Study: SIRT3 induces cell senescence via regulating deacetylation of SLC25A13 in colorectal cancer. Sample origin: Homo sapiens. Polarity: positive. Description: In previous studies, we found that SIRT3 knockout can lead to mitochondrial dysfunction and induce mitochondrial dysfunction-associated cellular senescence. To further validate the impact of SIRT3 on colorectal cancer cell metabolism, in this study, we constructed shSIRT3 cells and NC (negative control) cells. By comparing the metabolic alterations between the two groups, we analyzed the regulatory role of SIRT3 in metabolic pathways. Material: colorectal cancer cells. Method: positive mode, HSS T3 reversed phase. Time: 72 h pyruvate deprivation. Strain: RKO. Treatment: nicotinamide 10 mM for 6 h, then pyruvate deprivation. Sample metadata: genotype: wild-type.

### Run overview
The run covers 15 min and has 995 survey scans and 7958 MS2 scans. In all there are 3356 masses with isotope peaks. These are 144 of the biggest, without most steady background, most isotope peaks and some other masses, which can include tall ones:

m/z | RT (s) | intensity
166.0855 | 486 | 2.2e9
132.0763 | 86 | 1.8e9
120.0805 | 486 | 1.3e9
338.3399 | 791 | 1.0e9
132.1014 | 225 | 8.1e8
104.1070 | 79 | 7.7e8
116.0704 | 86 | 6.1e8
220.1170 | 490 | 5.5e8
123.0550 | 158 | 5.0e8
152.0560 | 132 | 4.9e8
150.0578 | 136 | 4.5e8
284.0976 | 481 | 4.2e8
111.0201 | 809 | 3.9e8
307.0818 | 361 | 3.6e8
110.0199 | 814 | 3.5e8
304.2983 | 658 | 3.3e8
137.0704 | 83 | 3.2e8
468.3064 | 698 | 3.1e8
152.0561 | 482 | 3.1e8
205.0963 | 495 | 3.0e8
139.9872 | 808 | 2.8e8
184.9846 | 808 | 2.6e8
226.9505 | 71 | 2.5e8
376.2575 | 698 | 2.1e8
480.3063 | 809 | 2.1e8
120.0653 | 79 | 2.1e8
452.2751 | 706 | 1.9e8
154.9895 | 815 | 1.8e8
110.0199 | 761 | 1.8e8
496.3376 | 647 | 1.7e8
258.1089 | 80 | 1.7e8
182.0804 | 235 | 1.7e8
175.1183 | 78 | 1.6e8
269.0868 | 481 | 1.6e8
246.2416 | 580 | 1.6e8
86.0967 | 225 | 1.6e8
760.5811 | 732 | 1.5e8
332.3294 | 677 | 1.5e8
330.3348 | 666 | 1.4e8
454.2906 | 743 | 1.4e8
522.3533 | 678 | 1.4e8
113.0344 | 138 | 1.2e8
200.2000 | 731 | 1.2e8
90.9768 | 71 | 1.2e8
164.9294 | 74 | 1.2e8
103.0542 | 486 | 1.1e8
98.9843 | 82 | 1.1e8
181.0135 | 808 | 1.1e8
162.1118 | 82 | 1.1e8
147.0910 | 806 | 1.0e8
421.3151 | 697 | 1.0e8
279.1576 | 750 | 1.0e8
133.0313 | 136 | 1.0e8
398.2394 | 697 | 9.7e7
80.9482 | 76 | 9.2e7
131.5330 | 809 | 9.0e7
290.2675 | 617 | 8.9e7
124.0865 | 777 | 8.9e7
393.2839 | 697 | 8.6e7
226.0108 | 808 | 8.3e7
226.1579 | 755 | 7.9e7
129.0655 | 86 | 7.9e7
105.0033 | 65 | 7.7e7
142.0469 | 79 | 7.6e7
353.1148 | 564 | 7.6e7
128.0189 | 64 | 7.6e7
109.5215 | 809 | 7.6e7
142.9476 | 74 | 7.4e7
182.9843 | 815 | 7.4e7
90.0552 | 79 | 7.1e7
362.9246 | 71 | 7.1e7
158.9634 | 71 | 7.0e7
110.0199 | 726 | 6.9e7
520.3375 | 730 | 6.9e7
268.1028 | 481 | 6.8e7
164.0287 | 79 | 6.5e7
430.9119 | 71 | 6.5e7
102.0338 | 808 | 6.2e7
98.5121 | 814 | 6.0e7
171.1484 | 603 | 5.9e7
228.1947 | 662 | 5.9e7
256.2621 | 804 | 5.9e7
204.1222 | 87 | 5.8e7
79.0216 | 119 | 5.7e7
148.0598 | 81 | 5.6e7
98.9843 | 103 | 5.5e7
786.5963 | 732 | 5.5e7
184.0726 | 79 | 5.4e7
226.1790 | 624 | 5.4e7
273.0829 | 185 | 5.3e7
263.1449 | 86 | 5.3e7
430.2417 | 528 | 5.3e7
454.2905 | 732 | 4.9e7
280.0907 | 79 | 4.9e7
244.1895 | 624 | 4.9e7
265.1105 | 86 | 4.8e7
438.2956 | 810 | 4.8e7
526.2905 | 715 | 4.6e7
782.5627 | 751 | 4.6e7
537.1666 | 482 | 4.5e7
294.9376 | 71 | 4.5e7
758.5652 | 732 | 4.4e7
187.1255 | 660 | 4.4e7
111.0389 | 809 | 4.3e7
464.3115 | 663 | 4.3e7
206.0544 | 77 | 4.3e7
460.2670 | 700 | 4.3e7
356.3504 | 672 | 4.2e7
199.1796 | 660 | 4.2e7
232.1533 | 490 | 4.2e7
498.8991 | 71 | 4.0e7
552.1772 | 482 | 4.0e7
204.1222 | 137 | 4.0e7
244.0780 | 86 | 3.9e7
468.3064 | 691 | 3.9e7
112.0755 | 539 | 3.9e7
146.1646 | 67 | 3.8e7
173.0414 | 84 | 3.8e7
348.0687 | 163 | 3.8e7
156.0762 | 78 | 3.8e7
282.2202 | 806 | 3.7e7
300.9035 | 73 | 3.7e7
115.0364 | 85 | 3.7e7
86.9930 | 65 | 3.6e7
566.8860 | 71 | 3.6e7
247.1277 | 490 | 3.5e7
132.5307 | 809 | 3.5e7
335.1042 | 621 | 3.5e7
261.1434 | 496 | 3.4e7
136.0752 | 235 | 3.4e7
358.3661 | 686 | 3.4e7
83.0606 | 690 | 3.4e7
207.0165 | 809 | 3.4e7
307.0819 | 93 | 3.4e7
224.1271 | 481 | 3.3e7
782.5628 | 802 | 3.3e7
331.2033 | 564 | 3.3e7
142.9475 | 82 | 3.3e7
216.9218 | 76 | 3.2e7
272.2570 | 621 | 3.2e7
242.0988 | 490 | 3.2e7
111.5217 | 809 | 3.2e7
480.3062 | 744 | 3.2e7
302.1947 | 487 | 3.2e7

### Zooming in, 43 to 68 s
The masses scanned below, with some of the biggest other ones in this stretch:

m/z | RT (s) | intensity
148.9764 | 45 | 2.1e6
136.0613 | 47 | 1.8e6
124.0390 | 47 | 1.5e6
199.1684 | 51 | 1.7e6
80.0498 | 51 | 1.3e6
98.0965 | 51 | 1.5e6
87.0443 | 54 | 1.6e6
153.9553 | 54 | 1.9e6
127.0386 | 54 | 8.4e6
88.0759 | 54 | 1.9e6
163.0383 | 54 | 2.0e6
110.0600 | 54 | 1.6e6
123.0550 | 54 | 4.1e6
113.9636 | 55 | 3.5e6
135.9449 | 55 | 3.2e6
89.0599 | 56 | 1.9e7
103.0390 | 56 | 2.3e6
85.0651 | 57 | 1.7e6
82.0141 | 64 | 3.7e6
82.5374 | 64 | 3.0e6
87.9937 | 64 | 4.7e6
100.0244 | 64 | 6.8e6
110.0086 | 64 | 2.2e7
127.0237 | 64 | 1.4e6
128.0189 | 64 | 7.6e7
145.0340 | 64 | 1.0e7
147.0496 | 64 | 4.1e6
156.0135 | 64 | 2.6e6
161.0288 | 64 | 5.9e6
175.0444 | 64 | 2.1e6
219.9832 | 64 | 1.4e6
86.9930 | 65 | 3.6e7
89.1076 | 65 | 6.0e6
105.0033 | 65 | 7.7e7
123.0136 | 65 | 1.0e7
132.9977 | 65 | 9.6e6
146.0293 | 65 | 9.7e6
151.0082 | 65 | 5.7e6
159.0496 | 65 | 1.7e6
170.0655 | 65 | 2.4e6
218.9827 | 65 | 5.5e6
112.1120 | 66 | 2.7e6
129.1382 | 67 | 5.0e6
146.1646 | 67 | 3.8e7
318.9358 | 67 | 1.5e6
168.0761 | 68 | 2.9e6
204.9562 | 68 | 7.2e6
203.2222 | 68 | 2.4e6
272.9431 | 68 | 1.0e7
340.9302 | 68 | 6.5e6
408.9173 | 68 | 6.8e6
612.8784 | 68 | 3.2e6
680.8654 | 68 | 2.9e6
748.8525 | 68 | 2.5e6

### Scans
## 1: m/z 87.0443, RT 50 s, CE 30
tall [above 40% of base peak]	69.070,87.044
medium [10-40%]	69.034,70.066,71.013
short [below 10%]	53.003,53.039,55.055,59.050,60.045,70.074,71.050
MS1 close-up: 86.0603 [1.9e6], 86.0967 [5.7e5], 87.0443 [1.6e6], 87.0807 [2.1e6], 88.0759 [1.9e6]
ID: Low-mass fragments fit 71.013 C3H3O2+, 69.034 C4H5O+. The spectrum may be mixed.

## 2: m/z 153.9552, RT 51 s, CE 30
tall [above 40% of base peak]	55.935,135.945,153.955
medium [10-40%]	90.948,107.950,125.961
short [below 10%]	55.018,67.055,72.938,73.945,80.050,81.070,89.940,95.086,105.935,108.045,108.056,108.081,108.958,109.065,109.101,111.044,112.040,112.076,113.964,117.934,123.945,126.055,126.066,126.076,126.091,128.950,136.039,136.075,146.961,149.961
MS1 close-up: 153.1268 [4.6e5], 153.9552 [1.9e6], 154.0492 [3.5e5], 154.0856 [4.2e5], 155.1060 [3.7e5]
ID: Probably not a sample metabolite as such: iron adduct ion, FeC2H5NO2Na+. Estimated probability 0.97.

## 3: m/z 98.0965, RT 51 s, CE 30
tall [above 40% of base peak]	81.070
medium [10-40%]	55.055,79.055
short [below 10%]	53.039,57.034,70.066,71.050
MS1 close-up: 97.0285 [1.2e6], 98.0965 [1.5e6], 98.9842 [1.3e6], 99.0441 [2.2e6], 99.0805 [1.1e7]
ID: Ion formula probably C6H12N+. Estimated probability 0.87.
Annotated peaks:
- 81.070 = C6H9+ (NH3 lost)
- 55.055 = C4H7+ (C2H5N lost)

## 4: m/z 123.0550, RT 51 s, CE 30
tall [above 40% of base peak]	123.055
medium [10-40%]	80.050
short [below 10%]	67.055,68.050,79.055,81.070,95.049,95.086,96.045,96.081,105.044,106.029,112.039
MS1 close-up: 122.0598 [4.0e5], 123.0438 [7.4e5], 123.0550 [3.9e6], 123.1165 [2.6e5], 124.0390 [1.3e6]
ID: [M+H]+ of C6H6N2O; a weak lead is Nicotinamide, NC(=O)c1cccnc1 or something close to it. Estimated probability 0.67.
Ranked candidates for C6H6N2O [M+H]+:
- Nicotinamide, NC(=O)c1cccnc1 0.42
- something else 0.58
Annotated peaks:
- 123.055 = C6H7N2O+ precursor
- 106.029 = C6H4NO+ (NH3 lost)
- 105.044 = C6H5N2+ (H2O lost)
- 96.045 = C5H6NO+ (HCN lost)
- 80.050 = C5H6N+ (HNCO lost)
- 68.050 = C4H6N+ (C2HNO lost)
- 67.055 = C5H7+ (CN2O lost)

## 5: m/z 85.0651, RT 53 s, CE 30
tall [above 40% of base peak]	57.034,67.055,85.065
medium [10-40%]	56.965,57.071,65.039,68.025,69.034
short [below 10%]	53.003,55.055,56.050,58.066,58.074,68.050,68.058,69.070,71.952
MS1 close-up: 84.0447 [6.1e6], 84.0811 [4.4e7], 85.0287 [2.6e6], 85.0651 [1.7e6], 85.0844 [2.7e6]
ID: Ion formula probably C5H9O+. Estimated probability 0.87. The spectrum may be mixed.
Ranked candidates for C5H8O [M+H]+:
- Ethyl vinyl ketone, C=CC(=O)CC 0.17
- 2,3-dimethylcyclopropan-1-one, CC1C(=O)C1C 0.09
- 4-Penten-2-one, C=CCC(C)=O 0.06
- [(1S,3R)-2-bicyclo[1.1.0]butanyl]methanol, OCC1C2CC12 0.06
- 5-methyl-2,3-dihydrofuran, CC1=CCCO1 0.04
- something else 0.58
Annotated peaks:
- 85.065 = C5H9O+ precursor
- 69.034 = C4H5O+ (CH4 lost)
- 67.055 = C5H7+ (H2O lost)
- 57.071 = C4H9+ (CO lost)
- 57.034 = C3H5O+ (C2H4 lost)
- 55.055 = C4H7+ (CH2O lost)

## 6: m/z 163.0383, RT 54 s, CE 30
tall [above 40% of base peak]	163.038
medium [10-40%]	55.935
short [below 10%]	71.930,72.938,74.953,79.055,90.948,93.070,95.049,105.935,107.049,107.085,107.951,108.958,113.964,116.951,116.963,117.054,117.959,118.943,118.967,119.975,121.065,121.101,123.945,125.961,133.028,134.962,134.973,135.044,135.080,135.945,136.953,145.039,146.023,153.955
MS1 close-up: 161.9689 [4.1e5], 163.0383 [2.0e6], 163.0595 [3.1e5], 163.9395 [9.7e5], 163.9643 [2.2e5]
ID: Ion formula C9H7O3+; adduct and structure open.

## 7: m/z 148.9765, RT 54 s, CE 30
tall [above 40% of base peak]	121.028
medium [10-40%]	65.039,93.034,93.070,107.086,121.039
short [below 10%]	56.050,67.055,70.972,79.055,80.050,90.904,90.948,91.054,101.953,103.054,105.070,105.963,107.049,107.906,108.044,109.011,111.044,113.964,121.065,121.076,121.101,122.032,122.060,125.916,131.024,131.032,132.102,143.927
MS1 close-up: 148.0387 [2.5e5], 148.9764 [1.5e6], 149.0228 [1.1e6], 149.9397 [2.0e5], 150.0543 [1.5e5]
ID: Unassigned. The spectrum may be mixed.

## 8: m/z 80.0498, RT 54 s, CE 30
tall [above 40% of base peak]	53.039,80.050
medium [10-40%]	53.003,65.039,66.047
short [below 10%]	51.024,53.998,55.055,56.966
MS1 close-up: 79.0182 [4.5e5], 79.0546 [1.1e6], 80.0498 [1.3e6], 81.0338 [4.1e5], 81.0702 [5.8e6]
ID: Losses from the precursor: HCN to 53.039. Low-mass fragments fit 65.039 C5H5+.

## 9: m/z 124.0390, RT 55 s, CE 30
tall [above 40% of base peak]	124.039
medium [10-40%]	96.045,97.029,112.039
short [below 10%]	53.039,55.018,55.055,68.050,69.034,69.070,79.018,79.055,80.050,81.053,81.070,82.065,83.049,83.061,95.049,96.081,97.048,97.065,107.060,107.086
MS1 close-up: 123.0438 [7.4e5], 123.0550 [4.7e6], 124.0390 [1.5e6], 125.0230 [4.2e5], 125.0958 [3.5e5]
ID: Ion formula probably C6H6NO2+. Estimated probability 0.61.
Annotated peaks:
- 124.039 = C6H6NO2+ precursor
- 97.029 = C5H5O2+ (HCN lost)
- 96.045 = C5H6NO+ (CO lost)
- 80.050 = C5H6N+ (CO2 lost)
- 79.018 = C5H3O+ (CH3NO lost)
- 69.034 = C4H5O+ (C2HNO lost)
- 68.050 = C4H6N+ (C2O2 lost)
- 53.039 = C4H5+ (C2HNO2 lost)

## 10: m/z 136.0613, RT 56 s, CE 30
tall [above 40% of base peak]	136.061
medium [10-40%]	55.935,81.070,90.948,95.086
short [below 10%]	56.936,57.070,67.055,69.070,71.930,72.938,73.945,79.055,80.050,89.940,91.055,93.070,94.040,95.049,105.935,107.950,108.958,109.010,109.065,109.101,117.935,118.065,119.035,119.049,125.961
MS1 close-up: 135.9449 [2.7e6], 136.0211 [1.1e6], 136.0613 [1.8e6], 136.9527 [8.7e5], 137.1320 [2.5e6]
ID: Ion formula probably C5H6N5+. The spectrum may be mixed.

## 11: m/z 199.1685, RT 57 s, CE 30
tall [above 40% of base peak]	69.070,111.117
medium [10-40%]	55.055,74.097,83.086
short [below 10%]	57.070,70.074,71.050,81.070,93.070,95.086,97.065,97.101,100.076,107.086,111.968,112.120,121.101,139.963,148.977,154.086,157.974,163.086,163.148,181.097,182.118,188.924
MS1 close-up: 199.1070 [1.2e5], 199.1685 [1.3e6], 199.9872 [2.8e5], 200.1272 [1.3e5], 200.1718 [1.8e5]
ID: Ion C12H23O2+, likely [M+H]+ of C12H22O2; structure open. Estimated probability 0.88.
Annotated peaks:
- 111.117 = C8H15+ (C4H8O2 lost)
- 83.086 = C6H11+
- 71.050 = C4H7O+
- 69.070 = C5H9+
- 57.070 = C4H9+
- 55.055 = C4H7+

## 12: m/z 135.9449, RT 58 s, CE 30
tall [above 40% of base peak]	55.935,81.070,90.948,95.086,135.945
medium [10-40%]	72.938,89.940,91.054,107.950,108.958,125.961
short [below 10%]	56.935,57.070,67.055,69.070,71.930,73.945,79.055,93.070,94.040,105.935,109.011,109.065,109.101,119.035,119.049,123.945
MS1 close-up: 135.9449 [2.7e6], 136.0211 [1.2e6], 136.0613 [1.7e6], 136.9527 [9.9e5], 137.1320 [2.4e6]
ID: Reads as inorganic or metal-containing ion. Estimated probability 0.80. The spectrum may be mixed.

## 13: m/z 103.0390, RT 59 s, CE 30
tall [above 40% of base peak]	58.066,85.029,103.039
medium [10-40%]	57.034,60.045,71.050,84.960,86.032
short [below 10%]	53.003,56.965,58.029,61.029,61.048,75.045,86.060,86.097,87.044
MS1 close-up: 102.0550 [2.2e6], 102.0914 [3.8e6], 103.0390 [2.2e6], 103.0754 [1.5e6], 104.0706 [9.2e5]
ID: Ion formula probably C4H7O3+. The spectrum may be mixed.

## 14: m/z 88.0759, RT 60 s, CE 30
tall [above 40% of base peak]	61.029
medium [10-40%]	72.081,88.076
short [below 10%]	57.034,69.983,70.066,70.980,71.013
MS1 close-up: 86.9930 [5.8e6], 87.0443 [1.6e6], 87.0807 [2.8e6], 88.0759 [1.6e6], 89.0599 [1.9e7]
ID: Ion formula probably C4H10NO+. Some main peaks are unassigned, so the spectrum may be mixed.

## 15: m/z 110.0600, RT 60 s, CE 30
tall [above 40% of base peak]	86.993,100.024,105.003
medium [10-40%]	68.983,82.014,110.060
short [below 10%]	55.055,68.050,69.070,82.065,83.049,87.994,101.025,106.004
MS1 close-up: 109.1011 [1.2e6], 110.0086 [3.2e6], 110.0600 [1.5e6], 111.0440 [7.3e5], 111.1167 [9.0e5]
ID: Ion formula C6H8NO+; adduct and structure open. A better scan would help confirm this. Some main peaks are unassigned, so the spectrum may be mixed. The spectrum may be mixed.

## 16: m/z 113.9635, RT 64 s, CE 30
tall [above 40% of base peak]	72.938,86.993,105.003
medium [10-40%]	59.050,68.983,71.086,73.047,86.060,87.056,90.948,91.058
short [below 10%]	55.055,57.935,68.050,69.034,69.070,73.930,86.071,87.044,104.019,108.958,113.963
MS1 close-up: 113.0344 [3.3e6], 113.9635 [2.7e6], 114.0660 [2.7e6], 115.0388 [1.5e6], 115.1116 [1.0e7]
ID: Probably not a sample metabolite as such: iron adduct ion, FeC2H4NO+. A better scan would help confirm this. Estimated probability 0.95. The spectrum may be mixed.

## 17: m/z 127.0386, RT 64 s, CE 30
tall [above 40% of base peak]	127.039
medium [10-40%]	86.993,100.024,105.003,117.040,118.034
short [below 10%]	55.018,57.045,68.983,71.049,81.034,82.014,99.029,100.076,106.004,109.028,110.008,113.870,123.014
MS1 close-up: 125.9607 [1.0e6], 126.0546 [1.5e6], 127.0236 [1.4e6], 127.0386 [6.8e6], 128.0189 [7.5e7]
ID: Ion formula probably C6H7O3+.

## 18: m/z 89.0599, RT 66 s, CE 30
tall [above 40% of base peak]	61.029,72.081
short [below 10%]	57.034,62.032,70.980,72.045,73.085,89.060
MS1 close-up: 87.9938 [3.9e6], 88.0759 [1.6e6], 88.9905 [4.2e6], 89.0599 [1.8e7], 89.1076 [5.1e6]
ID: Losses from the precursor: C2H4 to 61.029.

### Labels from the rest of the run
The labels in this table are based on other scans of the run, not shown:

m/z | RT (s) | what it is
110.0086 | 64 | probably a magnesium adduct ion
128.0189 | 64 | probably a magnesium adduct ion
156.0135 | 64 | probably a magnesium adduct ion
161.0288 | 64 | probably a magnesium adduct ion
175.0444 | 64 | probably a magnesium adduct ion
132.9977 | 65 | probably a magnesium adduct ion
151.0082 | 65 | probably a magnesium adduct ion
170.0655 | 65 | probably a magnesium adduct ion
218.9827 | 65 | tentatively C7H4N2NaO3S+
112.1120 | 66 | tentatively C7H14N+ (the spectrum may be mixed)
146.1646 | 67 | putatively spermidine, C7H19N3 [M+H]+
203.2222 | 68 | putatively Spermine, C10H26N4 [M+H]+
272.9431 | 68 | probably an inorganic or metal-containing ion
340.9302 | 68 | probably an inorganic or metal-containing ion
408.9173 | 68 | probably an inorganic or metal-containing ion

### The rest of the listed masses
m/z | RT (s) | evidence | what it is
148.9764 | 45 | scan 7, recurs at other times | no label (perhaps background, or a peak's tail)
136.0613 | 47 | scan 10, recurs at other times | tentatively C5H6N5+ (the spectrum may be mixed) (perhaps background, or a peak's tail)
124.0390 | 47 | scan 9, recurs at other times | tentatively C6H6NO2+ (perhaps background, or a peak's tail)
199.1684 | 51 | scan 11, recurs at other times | probably C12H22O2 [M+H]+ (perhaps background, or a peak's tail)
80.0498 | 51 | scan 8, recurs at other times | no label (perhaps background, or a peak's tail)
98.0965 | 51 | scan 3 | tentatively C6H12N+
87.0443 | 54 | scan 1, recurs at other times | no label (perhaps background, or a peak's tail)
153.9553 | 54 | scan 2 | probably an iron adduct ion
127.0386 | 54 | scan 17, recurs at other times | tentatively C6H7O3+ (perhaps background, or a peak's tail)
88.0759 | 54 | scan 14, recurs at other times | tentatively C4H10NO+ (the spectrum may be mixed) (perhaps background, or a peak's tail)
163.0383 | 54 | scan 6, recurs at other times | probably C9H7O3+ (perhaps background, or a peak's tail)
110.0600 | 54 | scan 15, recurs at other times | probably C6H8NO+ (the spectrum may be mixed) (perhaps background, or a peak's tail)
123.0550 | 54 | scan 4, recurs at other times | tentatively Nicotinamide or an isomer, C6H6N2O [M+H]+ (perhaps background, or a peak's tail)
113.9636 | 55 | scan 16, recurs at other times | probably an iron adduct ion (perhaps background, or a peak's tail)
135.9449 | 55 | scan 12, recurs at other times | probably an inorganic or metal-containing ion (perhaps background, or a peak's tail)
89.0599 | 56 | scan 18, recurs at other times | no label (perhaps background, or a peak's tail)
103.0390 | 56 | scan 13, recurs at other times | tentatively C4H7O3+ (the spectrum may be mixed) (perhaps background, or a peak's tail)
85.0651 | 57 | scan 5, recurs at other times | tentatively C5H9O+ (the spectrum may be mixed) (perhaps background, or a peak's tail)
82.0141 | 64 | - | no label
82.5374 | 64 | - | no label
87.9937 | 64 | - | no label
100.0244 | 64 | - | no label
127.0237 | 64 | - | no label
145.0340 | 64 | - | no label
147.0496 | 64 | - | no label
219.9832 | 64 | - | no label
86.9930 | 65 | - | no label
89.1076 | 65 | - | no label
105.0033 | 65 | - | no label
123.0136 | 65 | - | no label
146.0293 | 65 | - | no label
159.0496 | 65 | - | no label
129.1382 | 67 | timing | probably [M+H-NH3]+ of the molecule that gives 146.1646 (putatively spermidine)
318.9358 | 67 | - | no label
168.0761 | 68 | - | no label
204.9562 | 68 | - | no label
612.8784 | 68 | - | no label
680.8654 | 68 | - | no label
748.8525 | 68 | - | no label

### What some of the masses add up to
- At 67 s, 2 masses probably come from one molecule, putatively spermidine (C7H19N3): 146.1646 [M+H]+ and 129.1382 [M+H-NH3]+.